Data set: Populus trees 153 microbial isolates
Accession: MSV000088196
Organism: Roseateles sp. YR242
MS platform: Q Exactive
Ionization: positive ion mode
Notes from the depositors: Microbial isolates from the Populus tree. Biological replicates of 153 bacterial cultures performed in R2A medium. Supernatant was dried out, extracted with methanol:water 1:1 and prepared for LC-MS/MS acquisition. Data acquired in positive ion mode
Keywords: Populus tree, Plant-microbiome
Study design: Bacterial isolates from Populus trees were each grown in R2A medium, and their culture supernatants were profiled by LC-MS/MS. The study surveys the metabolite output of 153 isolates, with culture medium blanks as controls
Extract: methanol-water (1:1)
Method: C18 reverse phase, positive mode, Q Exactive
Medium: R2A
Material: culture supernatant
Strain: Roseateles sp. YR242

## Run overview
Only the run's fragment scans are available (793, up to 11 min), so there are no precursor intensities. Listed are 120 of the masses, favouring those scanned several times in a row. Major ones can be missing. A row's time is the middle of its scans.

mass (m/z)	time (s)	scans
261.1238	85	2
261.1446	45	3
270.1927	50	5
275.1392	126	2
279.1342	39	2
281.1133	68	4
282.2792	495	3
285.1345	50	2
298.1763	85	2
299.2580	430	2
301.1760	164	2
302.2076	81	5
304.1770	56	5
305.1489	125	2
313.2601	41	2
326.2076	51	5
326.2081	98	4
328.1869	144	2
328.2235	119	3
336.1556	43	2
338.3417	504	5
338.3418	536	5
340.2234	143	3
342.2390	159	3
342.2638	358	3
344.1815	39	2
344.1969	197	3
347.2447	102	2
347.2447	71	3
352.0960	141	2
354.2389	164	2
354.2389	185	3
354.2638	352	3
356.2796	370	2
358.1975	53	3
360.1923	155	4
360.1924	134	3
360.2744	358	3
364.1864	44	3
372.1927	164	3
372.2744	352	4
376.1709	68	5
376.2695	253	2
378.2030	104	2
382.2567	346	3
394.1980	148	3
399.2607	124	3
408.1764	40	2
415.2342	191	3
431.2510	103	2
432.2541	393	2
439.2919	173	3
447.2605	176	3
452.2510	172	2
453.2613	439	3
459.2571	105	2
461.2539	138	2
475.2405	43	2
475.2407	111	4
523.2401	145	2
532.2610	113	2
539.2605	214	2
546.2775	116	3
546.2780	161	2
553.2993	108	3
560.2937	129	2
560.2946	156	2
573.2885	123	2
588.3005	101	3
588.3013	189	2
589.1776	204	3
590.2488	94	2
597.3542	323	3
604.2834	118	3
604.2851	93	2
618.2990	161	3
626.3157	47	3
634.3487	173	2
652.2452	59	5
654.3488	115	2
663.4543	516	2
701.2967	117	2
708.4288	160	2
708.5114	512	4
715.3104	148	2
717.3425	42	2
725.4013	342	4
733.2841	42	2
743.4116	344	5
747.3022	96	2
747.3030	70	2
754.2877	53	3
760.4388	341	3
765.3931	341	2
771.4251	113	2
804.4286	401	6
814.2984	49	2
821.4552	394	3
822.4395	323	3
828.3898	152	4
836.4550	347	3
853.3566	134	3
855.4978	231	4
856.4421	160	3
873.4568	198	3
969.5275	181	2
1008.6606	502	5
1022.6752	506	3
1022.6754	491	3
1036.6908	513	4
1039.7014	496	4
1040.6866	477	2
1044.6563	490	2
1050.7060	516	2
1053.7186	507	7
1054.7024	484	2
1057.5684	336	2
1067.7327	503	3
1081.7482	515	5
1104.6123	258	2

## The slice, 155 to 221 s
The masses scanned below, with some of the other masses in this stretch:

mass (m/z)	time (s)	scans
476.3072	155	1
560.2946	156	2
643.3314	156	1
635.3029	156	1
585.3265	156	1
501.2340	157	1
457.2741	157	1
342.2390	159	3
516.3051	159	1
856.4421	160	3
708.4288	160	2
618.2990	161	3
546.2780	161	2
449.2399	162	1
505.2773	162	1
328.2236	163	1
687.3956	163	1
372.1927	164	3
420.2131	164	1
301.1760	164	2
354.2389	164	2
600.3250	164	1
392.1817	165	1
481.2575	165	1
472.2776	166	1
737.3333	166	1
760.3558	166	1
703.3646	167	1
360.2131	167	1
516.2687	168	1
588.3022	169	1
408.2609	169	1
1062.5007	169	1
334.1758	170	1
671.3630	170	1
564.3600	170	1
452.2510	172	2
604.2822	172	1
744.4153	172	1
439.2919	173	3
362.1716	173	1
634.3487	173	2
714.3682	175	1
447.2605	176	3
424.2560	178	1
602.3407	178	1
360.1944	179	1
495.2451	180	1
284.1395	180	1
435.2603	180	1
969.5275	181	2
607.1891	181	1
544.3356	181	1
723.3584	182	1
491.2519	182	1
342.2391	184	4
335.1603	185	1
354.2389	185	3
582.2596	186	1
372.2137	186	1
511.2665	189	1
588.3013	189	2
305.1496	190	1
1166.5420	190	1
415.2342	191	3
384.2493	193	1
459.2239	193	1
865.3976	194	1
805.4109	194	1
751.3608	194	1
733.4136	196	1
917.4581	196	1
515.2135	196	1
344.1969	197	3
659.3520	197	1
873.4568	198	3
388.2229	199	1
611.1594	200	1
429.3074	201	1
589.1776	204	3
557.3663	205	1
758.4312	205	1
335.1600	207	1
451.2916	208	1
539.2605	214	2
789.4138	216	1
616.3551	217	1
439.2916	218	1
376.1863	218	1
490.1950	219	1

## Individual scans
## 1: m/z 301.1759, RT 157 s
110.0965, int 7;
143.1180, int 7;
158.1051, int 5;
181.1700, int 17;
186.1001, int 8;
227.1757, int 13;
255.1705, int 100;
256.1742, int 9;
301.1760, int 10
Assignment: C14H25N2O5+; most likely C14H24N2O5 as [M+H]+. No structure assigned. Estimated probability 0.89. Likely class: Carboxylic acids and derivatives.
Peak assignments:
  110.0965 C7H12N+
  143.1180 C7H15N2O+
  181.1700 C11H21N2+
  227.1757 C12H23N2O2+ (C2H2O3 lost)
  255.1705 C13H23N2O3+ (CH2O2 lost)
  301.1760 precursor

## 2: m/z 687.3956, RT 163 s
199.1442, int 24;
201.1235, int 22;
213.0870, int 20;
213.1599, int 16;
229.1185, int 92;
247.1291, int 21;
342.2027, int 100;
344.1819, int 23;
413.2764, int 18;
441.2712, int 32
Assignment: C31H55N6O11+; most likely C31H54N6O11 as [M+H]+. No structure assigned. Estimated probability 0.90.
Peak assignments:
  199.1442 C10H19N2O2+
  201.1235 C9H17N2O3+
  213.0870 C9H13N2O4+
  213.1599 C11H21N2O2+
  229.1185 C10H17N2O4+
  247.1291 C10H19N2O5+
  342.2027 C16H28N3O5+
  344.1819 C15H26N3O6+

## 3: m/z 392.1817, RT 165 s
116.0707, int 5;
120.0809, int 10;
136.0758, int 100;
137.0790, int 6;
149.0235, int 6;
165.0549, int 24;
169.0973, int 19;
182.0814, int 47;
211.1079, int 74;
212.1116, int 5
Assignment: C19H26N3O6+; most likely C19H25N3O6 as [M+H]+. No structure assigned. Estimated probability 0.79.
Peak assignments:
  116.0707 C5H10NO2+
  136.0758 C8H10NO+
  149.0235 C8H5O3+
  165.0549 C9H9O3+
  169.0973 C8H13N2O2+
  182.0814 C9H12NO3+
  211.1079 C10H15N2O3+

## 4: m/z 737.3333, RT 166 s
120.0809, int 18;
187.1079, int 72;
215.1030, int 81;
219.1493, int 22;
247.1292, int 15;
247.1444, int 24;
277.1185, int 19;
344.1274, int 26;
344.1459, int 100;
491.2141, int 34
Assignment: Unknown.

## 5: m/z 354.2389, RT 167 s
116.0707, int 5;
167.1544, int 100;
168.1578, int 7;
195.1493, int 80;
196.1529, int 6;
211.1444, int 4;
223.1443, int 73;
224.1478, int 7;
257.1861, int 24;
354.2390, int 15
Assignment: C18H32N3O4+; most likely C18H31N3O4 as [M+H]+. No structure assigned. Estimated probability 0.92. Likely class: Carboxylic acids and derivatives.
Peak assignments:
  116.0707 C5H10NO2+
  167.1544 C10H19N2+
  195.1493 C11H19N2O+
  211.1444 C11H19N2O2+
  223.1443 C12H19N2O2+
  257.1861 C13H25N2O3+ (C5H7NO lost)
  354.2390 precursor

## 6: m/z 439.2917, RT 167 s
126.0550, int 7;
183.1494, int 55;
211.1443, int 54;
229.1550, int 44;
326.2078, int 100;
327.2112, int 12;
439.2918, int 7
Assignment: C22H39N4O5+; most likely C22H38N4O5 as [M+H]+. No structure assigned. Estimated probability 1.00. Likely class: Polypeptides.
Structure candidates for C22H38N4O5 [M+H]+, most likely first:
  CC(C)CC(N)C(=O)N1CCCC1C(=O)N1CCCC1C(=O)NC(CC(C)C)C(=O)O, p=9%
  CCC(C)C(N)C(=O)N1CCCC1C(=O)N1CCCC1C(=O)NC(CC(C)C)C(=O)O (in silico), p=7%
  CCC(C)C(NC(=O)C1CCCN1C(=O)C1CCCN1C(=O)C(N)CC(C)C)C(=O)O (in silico), p=4%
  CCC(C)C(N)C(=O)N1CCCC1C(=O)N1CCCC1C(=O)NC(C(=O)O)C(C)CC (in silico), p=4%
  not listed, p=76%
Peak assignments:
  126.0550 C6H8NO2+
  183.1494 C10H19N2O+
  211.1443 C11H19N2O2+
  229.1550 C11H21N2O3+
  326.2078 C16H28N3O4+
  439.2918 precursor

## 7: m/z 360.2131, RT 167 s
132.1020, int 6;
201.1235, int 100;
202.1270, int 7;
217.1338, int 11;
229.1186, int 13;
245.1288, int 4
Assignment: C16H30N3O6+; most likely C16H29N3O6 as [M+H]+. No structure assigned. Estimated probability 0.99.
Peak assignments:
  132.1020 C6H14NO2+
  201.1235 C9H17N2O3+
  217.1338 C13H17N2O+
  229.1186 C10H17N2O4+
  245.1288 C14H17N2O2+

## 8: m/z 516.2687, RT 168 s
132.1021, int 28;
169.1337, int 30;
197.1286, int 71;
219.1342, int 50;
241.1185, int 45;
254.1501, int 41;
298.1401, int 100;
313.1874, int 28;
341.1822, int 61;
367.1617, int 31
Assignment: C22H38N5O9+; most likely C22H37N5O9 as [M+H]+. No structure assigned. Estimated probability 0.96. Likely class: Carboxylic acids and derivatives.
Peak assignments:
  132.1021 C6H14NO2+
  169.1337 C9H17N2O+
  197.1286 C10H17N2O2+
  219.1342 C9H19N2O4+
  241.1185 C11H17N2O4+
  254.1501 C12H20N3O3+
  298.1401 C13H20N3O5+
  313.1874 C14H25N4O4+
  367.1617 C16H23N4O6+

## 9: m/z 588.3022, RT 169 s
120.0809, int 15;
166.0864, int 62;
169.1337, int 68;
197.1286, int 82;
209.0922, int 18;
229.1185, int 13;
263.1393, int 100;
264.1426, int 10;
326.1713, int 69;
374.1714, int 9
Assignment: Likely CC(C)C(NC(=O)C1CCCN1)C(=O)NC(CCC(=O)O)C(=O)N1CCCC1C(=O)NC(Cc1ccccc1)C(=O)O or a close isomer (C29H41N5O8, [M+H]+). Estimated probability 0.79. Likely class: Polypeptides.
Peak assignments:
  166.0864 C9H12NO2+
  169.1337 C9H17N2O+
  197.1286 C10H17N2O2+
  209.0922 C10H13N2O3+
  229.1185 C10H17N2O4+
  263.1393 C14H19N2O3+
  326.1713 C15H24N3O5+
  374.1714 C19H24N3O5+

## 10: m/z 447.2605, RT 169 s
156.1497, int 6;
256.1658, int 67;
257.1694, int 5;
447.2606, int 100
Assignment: Ion formula probably C23H35N4O5+. Estimated probability 0.51.
Peak assignments:
  156.1497 C8H18N3+
  256.1658 C12H22N3O3+
  447.2606 precursor

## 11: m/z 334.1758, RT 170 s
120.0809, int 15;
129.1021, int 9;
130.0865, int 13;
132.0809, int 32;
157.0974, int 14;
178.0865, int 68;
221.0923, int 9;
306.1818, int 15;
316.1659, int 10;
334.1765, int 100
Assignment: Ion formula probably C17H24N3O4+. Estimated probability 0.65.
Peak assignments:
  130.0865 C6H12NO2+
  132.0809 C9H10N+
  157.0974 C7H13N2O2+
  178.0865 C10H12NO2+
  221.0923 C11H13N2O3+
  306.1818 C16H24N3O3+ (CO lost)
  316.1659 C17H22N3O3+ (H2O lost)
  334.1765 precursor

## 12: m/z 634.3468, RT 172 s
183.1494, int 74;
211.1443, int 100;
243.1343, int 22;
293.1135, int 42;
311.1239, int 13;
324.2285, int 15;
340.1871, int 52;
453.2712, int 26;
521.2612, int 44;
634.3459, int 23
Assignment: C31H48N5O9+; most likely C31H47N5O9 as [M+H]+. No structure assigned. Estimated probability 0.95. Likely class: Polypeptides.
Peak assignments:
  183.1494 C10H19N2O+
  211.1443 C11H19N2O2+
  243.1343 C11H19N2O4+
  293.1135 C14H17N2O5+
  311.1239 C14H19N2O6+
  324.2285 C17H30N3O3+
  340.1871 C16H26N3O5+
  453.2712 C22H37N4O6+
  521.2612 C25H37N4O8+
  634.3459 precursor

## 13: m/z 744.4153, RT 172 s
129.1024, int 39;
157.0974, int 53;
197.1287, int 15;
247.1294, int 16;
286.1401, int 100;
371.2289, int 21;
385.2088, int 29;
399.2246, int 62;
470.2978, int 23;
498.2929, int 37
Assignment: C33H58N7O12+; most likely C33H57N7O12 as [M+H]+. No structure assigned. Estimated probability 0.98. Likely class: Polypeptides.
Peak assignments:
  157.0974 C7H13N2O2+
  197.1287 C10H17N2O2+
  247.1294 C10H19N2O5+
  286.1401 C12H20N3O5+
  385.2088 C17H29N4O6+
  399.2246 C18H31N4O6+

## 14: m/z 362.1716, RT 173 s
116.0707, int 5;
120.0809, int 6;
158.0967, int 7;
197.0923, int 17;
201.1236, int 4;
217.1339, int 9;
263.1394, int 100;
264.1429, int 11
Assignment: C18H24N3O5+; most likely C18H23N3O5 as [M+H]+. No structure assigned. Estimated probability 0.98.
Peak assignments:
  116.0707 C5H10NO2+
  158.0967 C11H12N+
  197.0923 C9H13N2O3+
  201.1236 C9H17N2O3+
  217.1339 C13H17N2O+
  263.1394 C14H19N2O3+ (C4H5NO2 lost)

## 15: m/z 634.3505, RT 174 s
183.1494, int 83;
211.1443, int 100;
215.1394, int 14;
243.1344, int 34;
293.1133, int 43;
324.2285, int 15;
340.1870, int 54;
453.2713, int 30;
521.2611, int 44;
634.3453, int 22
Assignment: No annotation.

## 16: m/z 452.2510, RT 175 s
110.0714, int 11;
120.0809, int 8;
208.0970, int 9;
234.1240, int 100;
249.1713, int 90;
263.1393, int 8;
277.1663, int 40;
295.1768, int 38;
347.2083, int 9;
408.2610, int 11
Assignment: Ion formula probably C21H34N5O6+. Estimated probability 0.60.
Peak assignments:
  110.0714 C5H8N3+
  208.0970 C11H14NO3+
  234.1240 C12H16N3O2+
  249.1713 C13H21N4O+
  263.1393 C14H19N2O3+
  277.1663 C14H21N4O2+
  295.1768 C14H23N4O3+
  347.2083 C18H27N4O3+
  408.2610 C20H34N5O4+ (CO2 lost)

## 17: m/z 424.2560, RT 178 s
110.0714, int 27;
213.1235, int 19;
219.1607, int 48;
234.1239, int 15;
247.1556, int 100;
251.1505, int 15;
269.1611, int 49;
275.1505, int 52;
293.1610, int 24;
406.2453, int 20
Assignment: C20H34N5O5+; most likely C20H33N5O5 as [M+H]+. No structure assigned. Estimated probability 0.95. Likely class: Polypeptides.
Peak assignments:
  110.0714 C5H8N3+
  213.1235 C10H17N2O3+
  219.1607 C12H19N4+
  234.1239 C12H16N3O2+
  247.1556 C13H19N4O+
  251.1505 C12H19N4O2+
  269.1611 C12H21N4O3+
  275.1505 C14H19N4O2+
  293.1610 C14H21N4O3+
  406.2453 C20H32N5O4+ (H2O lost)

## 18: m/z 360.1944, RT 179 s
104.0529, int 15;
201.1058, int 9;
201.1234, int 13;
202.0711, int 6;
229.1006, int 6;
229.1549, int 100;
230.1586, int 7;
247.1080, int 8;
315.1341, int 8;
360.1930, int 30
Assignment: [M+H]+ of C16H29N3O4S; a weak lead is Met-Pro-Ile, CCC(C)C(NC(=O)C1CCCN1C(=O)C(N)CCSC)C(=O)O or something close to it. Estimated probability 0.50.
Peak assignments:
  104.0529 C4H10NS+
  201.1058 C9H17N2OS+
  201.1234 C9H17N2O3+
  229.1006 C10H17N2O2S+
  229.1549 C11H21N2O3+
  360.1930 precursor

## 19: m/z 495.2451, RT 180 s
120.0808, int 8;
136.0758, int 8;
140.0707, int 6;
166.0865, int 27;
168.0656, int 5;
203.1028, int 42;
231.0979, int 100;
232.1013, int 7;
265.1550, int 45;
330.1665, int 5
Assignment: C23H35N4O8+; most likely C23H34N4O8 as [M+H]+. No structure assigned. Estimated probability 0.99.
Structure candidates for C23H34N4O8 [M+H]+, most likely first:
  CC(C)C(NC(=O)C(CCC(=O)O)NC(=O)C(N)C(C)O)C(=O)NC(Cc1ccccc1)C(=O)O (in silico), p=17%
  not listed, p=83%
Peak assignments:
  136.0758 C8H10NO+
  140.0707 C7H10NO2+
  166.0865 C9H12NO2+
  168.0656 C8H10NO3+
  203.1028 C8H15N2O4+
  231.0979 C9H15N2O5+
  265.1550 C14H21N2O3+
  330.1665 C14H24N3O6+

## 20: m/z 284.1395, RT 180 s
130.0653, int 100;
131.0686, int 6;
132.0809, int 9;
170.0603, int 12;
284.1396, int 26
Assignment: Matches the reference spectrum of cyclo(L-Trp-L-Pro). Formula C16H17N3O2, ion [M+H]+, structure O=C1NC(Cc2c[nH]c3ccccc23)C(=O)N2CCCC12. Stereochemistry is not determined. Class: Organic acids and derivatives > Carboxylic acids and derivatives.
Peak assignments:
  130.0653 C9H8N+ indolylmethyl (quinolinium)
  132.0809 C9H10N+ (piece *Cc1c[nH]c2ccccc12)
  170.0603 C11H8NO+
  284.1396 precursor

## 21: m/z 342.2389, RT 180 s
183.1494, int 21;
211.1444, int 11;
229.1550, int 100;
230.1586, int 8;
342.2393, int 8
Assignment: [M+H]+ of C17H31N3O4: diprotin A, CCC(C)C(N)C(=O)N1CCCC1C(=O)NC(C(=O)O)C(C)CC, or an isomer much like it. Estimated probability 0.97. Likely class: Carboxylic acids and derivatives.
Structure candidates for C17H31N3O4 [M+H]+, most likely first:
  diprotin A, CCC(C)C(N)C(=O)N1CCCC1C(=O)NC(C(=O)O)C(C)CC, p=19%
  Leu-Pro-Ile, CCC(C)C(NC(=O)C1CCCN1C(=O)C(N)CC(C)C)C(=O)O, p=7%
  Ile-Pro-Leu, CCC(C)C(N)C(=O)N1CCCC1C(=O)NC(CC(C)C)C(=O)O, p=6%
  Leu-Pro-Leu, CC(C)CC(N)C(=O)N1CCCC1C(=O)NC(CC(C)C)C(=O)O, p=5%
  not listed, p=63%
Peak assignments:
  183.1494 C10H19N2O+
  211.1444 C11H19N2O2+
  229.1550 C11H21N2O3+
  342.2393 precursor

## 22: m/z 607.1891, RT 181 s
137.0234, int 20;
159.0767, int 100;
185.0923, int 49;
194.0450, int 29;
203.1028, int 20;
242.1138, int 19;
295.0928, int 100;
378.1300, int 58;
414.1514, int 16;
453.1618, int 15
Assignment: C26H31N4O13+; most likely C26H30N4O13 as [M+H]+. No structure assigned. Estimated probability 0.97. Likely class: Peptidomimetics.
Structure candidates for C26H30N4O13 [M+H]+, most likely first:
  Bacillibactin C, CC(O)C(NC(=O)CNC(=O)c1cccc(O)c1O)C(=O)OC(C)C(NC(=O)CNC(=O)c1cccc(O)c1O)C(=O)O, p=44%
  not listed, p=56%
Peak assignments:
  137.0234 C7H5O3+
  159.0767 C6H11N2O3+
  185.0923 C8H13N2O3+
  194.0450 C9H8NO4+
  203.1028 C8H15N2O4+
  242.1138 C10H16N3O4+
  295.0928 C13H15N2O6+
  378.1300 C17H20N3O7+
  414.1514 C17H24N3O9+

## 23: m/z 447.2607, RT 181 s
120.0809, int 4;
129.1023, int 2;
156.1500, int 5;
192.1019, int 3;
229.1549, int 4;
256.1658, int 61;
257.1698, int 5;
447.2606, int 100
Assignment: Ion formula probably C23H35N4O5+. Estimated probability 0.51.
Peak assignments:
  156.1500 C8H18N3+
  192.1019 C11H14NO2+
  229.1549 C11H21N2O3+
  256.1658 C12H22N3O3+
  447.2606 precursor

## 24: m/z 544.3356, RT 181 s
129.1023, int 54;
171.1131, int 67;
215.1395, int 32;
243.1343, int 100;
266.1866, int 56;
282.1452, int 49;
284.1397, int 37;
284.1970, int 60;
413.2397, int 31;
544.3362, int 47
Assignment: C25H46N5O8+; most likely C25H45N5O8 as [M+H]+. No structure assigned. Estimated probability 0.96.
Peak assignments:
  171.1131 C8H15N2O2+
  215.1395 C10H19N2O3+
  243.1343 C11H19N2O4+
  266.1866 C14H24N3O2+
  282.1452 C13H20N3O4+
  284.1397 C16H18N3O2+
  284.1970 C14H26N3O3+
  413.2397 C19H33N4O6+
  544.3362 precursor

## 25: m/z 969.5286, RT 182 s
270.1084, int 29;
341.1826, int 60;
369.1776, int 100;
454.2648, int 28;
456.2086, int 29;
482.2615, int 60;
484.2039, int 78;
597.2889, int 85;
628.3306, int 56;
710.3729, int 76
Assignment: Unknown.

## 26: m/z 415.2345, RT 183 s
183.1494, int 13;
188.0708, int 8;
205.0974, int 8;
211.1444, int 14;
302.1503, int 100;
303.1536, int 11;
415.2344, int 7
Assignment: C22H31N4O4+; most likely C22H30N4O4 as [M+H]+. No structure assigned. Estimated probability 1.00. Likely class: Carboxylic acids and derivatives.
Structure candidates for C22H30N4O4 [M+H]+, most likely first:
  CC(C)CC(N)C(=O)N1CCCC1C(=O)NC(Cc1c[nH]c2ccccc12)C(=O)O, p=11%
  CCC(C)C(N)C(=O)N1CCCC1C(=O)NC(Cc1c[nH]c2ccccc12)C(=O)O, p=6%
  not listed, p=83%
Peak assignments:
  183.1494 C10H19N2O+
  188.0708 C11H10NO2+
  205.0974 C11H13N2O2+
  211.1444 C11H19N2O2+
  302.1503 C16H20N3O3+
  415.2344 precursor

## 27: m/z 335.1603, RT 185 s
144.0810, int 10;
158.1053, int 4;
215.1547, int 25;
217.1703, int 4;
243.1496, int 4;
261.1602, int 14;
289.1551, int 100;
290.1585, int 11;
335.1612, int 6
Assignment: C17H23N2O5+; most likely C17H22N2O5 as [M+H]+. No structure assigned. Estimated probability 0.93. Likely class: Carboxylic acids and derivatives.
Peak assignments:
  144.0810 C10H10N+
  215.1547 C14H19N2+
  217.1703 C14H21N2+
  243.1496 C15H19N2O+ (C2H4O4 lost)
  261.1602 C15H21N2O2+ (C2H2O3 lost)
  289.1551 C16H21N2O3+ (CH2O2 lost)
  335.1612 precursor

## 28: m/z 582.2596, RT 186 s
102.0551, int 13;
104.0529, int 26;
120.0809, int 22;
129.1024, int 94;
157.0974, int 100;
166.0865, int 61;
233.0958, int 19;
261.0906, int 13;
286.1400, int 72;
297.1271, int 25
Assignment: C26H40N5O8S+; most likely C26H39N5O8S as [M+H]+. No structure assigned. Estimated probability 0.99. Likely class: Carboxylic acids and derivatives.
Structure candidates for C26H39N5O8S [M+H]+, most likely first:
  CSCCC(NC(=O)C(CCC(=O)O)NC(=O)C(NC(=O)CN)C(C)C)C(=O)NC(Cc1ccccc1)C(=O)O (in silico), p=16%
  not listed, p=84%
Peak assignments:
  102.0551 C4H8NO2+
  104.0529 C4H10NS+
  157.0974 C7H13N2O2+
  166.0865 C9H12NO2+
  286.1400 C12H20N3O5+

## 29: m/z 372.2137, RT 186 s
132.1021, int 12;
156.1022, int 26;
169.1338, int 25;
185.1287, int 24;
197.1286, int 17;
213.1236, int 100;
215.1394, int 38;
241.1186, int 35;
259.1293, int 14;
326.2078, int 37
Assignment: C17H30N3O6+; most likely C17H29N3O6 as [M+H]+. No structure assigned. Estimated probability 0.96. Likely class: Carboxylic acids and derivatives.
Peak assignments:
  132.1021 C6H14NO2+
  156.1022 C8H14NO2+
  169.1338 C9H17N2O+
  185.1287 C9H17N2O2+
  197.1286 C10H17N2O2+
  213.1236 C10H17N2O3+
  215.1394 C10H19N2O3+
  241.1186 C11H17N2O4+
  259.1293 C11H19N2O5+
  326.2078 C16H28N3O4+ (CH2O2 lost)

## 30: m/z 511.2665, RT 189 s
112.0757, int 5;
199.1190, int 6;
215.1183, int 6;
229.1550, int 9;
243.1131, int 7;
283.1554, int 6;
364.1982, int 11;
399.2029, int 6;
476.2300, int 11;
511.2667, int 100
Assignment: C26H35N6O5+; most likely C26H34N6O5 as [M+H]+. No structure assigned. Estimated probability 0.97. Likely class: Polypeptides.
Peak assignments:
  112.0757 C6H10NO+
  199.1190 C8H15N4O2+
  215.1183 C13H15N2O+
  229.1550 C11H21N2O3+
  243.1131 C14H15N2O2+
  364.1982 C17H26N5O4+
  399.2029 C21H27N4O4+
  476.2300 C26H30N5O4+ (H2O + NH3 lost)
  511.2667 precursor

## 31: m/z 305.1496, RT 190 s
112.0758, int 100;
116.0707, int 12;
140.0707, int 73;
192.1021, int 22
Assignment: C16H21N2O4+; most likely C16H20N2O4 as [M+H]+. No structure assigned. Estimated probability 0.99. Likely class: Carboxylic acids and derivatives.
Structure candidates for C16H20N2O4 [M+H]+, most likely first:
  CC(=O)N1CCCC1C(=O)NC(Cc1ccccc1)C(=O)O, p=28%
  CC(=O)NC(Cc1ccccc1)C(=O)N1CCCC1C(=O)O, p=6%
  not listed, p=66%
Peak assignments:
  112.0758 C6H10NO+
  116.0707 C5H10NO2+
  140.0707 C7H10NO2+
  192.1021 C11H14NO2+

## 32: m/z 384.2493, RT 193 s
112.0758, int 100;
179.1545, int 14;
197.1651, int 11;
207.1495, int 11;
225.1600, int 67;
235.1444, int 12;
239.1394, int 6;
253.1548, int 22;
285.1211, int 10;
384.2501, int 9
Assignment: C19H34N3O5+; most likely C19H33N3O5 as [M+H]+. No structure assigned. Estimated probability 0.98. Likely class: Carboxylic acids and derivatives.
Peak assignments:
  112.0758 C6H10NO+
  179.1545 C11H19N2+
  197.1651 C11H21N2O+
  207.1495 C12H19N2O+
  225.1600 C12H21N2O2+
  235.1444 C13H19N2O2+
  239.1394 C12H19N2O3+
  253.1548 C13H21N2O3+
  384.2501 precursor

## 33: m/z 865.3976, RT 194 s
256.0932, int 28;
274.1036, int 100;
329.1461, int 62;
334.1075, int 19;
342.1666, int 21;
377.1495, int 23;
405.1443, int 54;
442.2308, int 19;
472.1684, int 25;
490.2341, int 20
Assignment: Unknown.

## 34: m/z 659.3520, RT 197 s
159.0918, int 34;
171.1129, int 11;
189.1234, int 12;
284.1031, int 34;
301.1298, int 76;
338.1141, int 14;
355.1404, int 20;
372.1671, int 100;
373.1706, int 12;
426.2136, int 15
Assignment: C31H47N8O8+; most likely C31H46N8O8 as [M+H]+. No structure assigned. Estimated probability 0.70.
Peak assignments:
  159.0918 C10H11N2+
  171.1129 C8H15N2O2+
  189.1234 C8H17N2O3+
  284.1031 C15H14N3O3+
  301.1298 C15H17N4O3+

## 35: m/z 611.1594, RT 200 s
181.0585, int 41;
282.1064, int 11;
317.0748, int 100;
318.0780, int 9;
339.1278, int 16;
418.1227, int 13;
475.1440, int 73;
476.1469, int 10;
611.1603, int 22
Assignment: Ion formula probably C26H28N4NaO12+. Another ion of the same compound would help confirm this. Estimated probability 0.77.
Peak assignments:
  181.0585 C6H10N2NaO3+
  282.1064 C10H17N3NaO5+
  317.0748 C13H14N2NaO6+
  418.1227 C17H21N3NaO8+
  475.1440 C19H24N4NaO9+
  611.1603 precursor

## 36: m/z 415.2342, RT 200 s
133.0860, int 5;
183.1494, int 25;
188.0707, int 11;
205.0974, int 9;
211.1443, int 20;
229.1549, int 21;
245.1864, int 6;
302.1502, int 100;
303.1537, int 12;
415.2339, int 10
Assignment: C22H31N4O4+; most likely C22H30N4O4 as [M+H]+. No structure assigned. Estimated probability 0.97. Likely class: Carboxylic acids and derivatives.
Structure candidates for C22H30N4O4 [M+H]+, most likely first:
  CC(C)CC(N)C(=O)N1CCCC1C(=O)NC(Cc1c[nH]c2ccccc12)C(=O)O, p=11%
  CCC(C)C(N)C(=O)N1CCCC1C(=O)NC(Cc1c[nH]c2ccccc12)C(=O)O, p=6%
  not listed, p=83%
Peak assignments:
  183.1494 C10H19N2O+
  188.0707 C11H10NO2+
  205.0974 C11H13N2O2+
  211.1443 C11H19N2O2+
  229.1549 C11H21N2O3+
  245.1864 C12H25N2O3+
  302.1502 C16H20N3O3+
  415.2339 precursor

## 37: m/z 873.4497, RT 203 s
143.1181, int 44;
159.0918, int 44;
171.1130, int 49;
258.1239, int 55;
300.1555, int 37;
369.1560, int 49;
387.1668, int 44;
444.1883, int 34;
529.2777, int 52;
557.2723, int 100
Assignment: By mass alone: 171.1130 C8H15N2O2+, 159.0918 C10H11N2+, 143.1181 C7H15N2O+. Commonly read as 159.0918 (tryptophan immonium), though other structures fit.

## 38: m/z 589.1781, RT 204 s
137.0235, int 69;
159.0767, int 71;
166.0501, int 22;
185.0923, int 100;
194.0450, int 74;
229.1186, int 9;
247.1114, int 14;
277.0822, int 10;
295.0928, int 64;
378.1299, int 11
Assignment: Ion formula probably C26H29N4O12+. Estimated probability 0.79.
Peak assignments:
  137.0235 C7H5O3+
  159.0767 C6H11N2O3+
  166.0501 C8H8NO3+
  185.0923 C8H13N2O3+
  194.0450 C9H8NO4+
  229.1186 C10H17N2O4+
  247.1114 C18H15O+
  277.0822 C13H13N2O5+
  295.0928 C13H15N2O6+
  378.1299 C17H20N3O7+

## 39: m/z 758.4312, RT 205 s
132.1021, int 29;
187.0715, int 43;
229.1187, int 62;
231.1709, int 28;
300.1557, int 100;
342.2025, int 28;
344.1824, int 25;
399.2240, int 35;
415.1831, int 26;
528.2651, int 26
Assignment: By mass alone: 132.1021 C6H14NO2+.

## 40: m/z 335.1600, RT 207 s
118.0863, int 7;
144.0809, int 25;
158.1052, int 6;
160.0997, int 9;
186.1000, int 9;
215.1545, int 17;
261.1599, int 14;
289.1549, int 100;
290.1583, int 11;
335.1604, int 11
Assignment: C17H23N2O5+; most likely C17H22N2O5 as [M+H]+. No structure assigned. Estimated probability 0.93. Likely class: Carboxylic acids and derivatives.
Peak assignments:
  118.0863 C5H12NO2+
  144.0809 C10H10N+
  215.1545 C14H19N2+
  261.1599 C15H21N2O2+ (C2H2O3 lost)
  289.1549 C16H21N2O3+ (CH2O2 lost)
  335.1604 precursor

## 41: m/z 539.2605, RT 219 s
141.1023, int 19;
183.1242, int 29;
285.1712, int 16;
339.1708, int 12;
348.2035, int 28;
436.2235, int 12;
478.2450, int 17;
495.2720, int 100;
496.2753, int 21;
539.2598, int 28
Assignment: C27H35N6O6+; most likely C27H34N6O6 as [M+H]+. No structure assigned. Estimated probability 0.95. Likely class: Carboxylic acids and derivatives.
Peak assignments:
  141.1023 C7H13N2O+
  183.1242 C8H15N4O+
  285.1712 C16H21N4O+
  339.1708 C20H23N2O3+
  348.2035 C17H26N5O3+
  436.2235 C25H30N3O4+
  478.2450 C26H32N5O4+ (CH3NO2 lost)
  495.2720 C26H35N6O4+ (CO2 lost)
  539.2598 precursor

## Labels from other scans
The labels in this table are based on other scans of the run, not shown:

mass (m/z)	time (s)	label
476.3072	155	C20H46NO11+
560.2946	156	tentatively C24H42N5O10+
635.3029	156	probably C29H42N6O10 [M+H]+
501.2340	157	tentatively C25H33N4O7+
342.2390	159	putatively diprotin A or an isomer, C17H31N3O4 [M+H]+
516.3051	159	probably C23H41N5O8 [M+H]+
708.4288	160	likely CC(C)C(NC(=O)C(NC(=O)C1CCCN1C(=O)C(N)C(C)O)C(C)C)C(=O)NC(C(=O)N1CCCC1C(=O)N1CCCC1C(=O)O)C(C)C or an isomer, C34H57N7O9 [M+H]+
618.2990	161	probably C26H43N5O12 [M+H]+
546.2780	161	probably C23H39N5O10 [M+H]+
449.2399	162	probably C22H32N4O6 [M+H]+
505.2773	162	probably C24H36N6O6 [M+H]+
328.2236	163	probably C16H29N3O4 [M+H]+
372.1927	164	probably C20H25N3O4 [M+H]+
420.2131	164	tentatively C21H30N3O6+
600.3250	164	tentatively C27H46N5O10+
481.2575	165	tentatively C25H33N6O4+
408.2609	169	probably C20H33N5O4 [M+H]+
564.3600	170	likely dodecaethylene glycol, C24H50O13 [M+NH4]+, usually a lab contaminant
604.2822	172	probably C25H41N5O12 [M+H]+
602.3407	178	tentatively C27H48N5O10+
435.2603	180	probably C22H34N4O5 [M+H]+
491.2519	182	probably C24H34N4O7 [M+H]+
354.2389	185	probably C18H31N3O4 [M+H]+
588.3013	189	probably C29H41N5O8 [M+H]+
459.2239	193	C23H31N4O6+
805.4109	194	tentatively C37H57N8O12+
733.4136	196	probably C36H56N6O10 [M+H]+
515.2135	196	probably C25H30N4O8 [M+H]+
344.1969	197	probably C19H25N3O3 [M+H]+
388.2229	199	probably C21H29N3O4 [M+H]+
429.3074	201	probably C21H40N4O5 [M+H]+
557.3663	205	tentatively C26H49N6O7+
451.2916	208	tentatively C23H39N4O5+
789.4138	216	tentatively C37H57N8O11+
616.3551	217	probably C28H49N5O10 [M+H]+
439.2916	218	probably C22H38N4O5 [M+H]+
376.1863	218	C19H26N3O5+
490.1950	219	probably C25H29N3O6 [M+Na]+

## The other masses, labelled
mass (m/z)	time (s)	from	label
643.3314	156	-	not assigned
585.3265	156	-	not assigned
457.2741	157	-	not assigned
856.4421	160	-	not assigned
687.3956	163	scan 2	probably C31H54N6O11 [M+H]+
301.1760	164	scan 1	probably C14H24N2O5 [M+H]+
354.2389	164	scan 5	probably C18H31N3O4 [M+H]+
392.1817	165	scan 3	probably C19H25N3O6 [M+H]+
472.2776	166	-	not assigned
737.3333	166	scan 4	not assigned
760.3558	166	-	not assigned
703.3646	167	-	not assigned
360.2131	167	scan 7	probably C16H29N3O6 [M+H]+
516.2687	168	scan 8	probably C22H37N5O9 [M+H]+
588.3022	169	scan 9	likely CC(C)C(NC(=O)C1CCCN1)C(=O)NC(CCC(=O)O)C(=O)N1CCCC1C(=O)NC(Cc1ccccc1)C(=O)O or an isomer, C29H41N5O8 [M+H]+
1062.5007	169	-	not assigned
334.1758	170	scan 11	tentatively C17H24N3O4+
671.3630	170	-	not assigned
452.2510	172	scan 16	tentatively C21H34N5O6+
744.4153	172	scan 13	probably C33H57N7O12 [M+H]+
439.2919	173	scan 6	probably C22H38N4O5 [M+H]+
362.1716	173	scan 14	probably C18H23N3O5 [M+H]+
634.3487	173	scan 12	probably C31H47N5O9 [M+H]+
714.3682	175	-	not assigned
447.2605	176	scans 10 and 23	tentatively C23H35N4O5+
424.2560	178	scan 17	probably C20H33N5O5 [M+H]+
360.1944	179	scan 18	tentatively Met-Pro-Ile or an isomer, C16H29N3O4S [M+H]+
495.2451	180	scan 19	probably C23H34N4O8 [M+H]+
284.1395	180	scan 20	putatively cyclo(L-Trp-L-Pro), C16H17N3O2 [M+H]+
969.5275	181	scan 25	not assigned
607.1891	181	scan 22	probably C26H30N4O13 [M+H]+
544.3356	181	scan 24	probably C25H45N5O8 [M+H]+
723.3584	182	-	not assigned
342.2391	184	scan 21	diprotin A or an isomer, C17H31N3O4 [M+H]+
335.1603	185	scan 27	probably C17H22N2O5 [M+H]+
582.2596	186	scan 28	probably C26H39N5O8S [M+H]+
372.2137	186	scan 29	probably C17H29N3O6 [M+H]+
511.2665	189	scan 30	probably C26H34N6O5 [M+H]+
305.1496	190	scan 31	probably C16H20N2O4 [M+H]+
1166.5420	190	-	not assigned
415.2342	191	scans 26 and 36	probably C22H30N4O4 [M+H]+
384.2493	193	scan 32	probably C19H33N3O5 [M+H]+
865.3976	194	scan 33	not assigned
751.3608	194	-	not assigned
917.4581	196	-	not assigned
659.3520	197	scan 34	probably C31H46N8O8 [M+H]+
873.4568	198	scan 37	not assigned
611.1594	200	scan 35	tentatively C26H28N4NaO12+
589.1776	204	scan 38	tentatively C26H29N4O12+
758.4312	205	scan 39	not assigned
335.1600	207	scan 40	probably C17H22N2O5 [M+H]+
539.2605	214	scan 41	probably C27H34N6O6 [M+H]+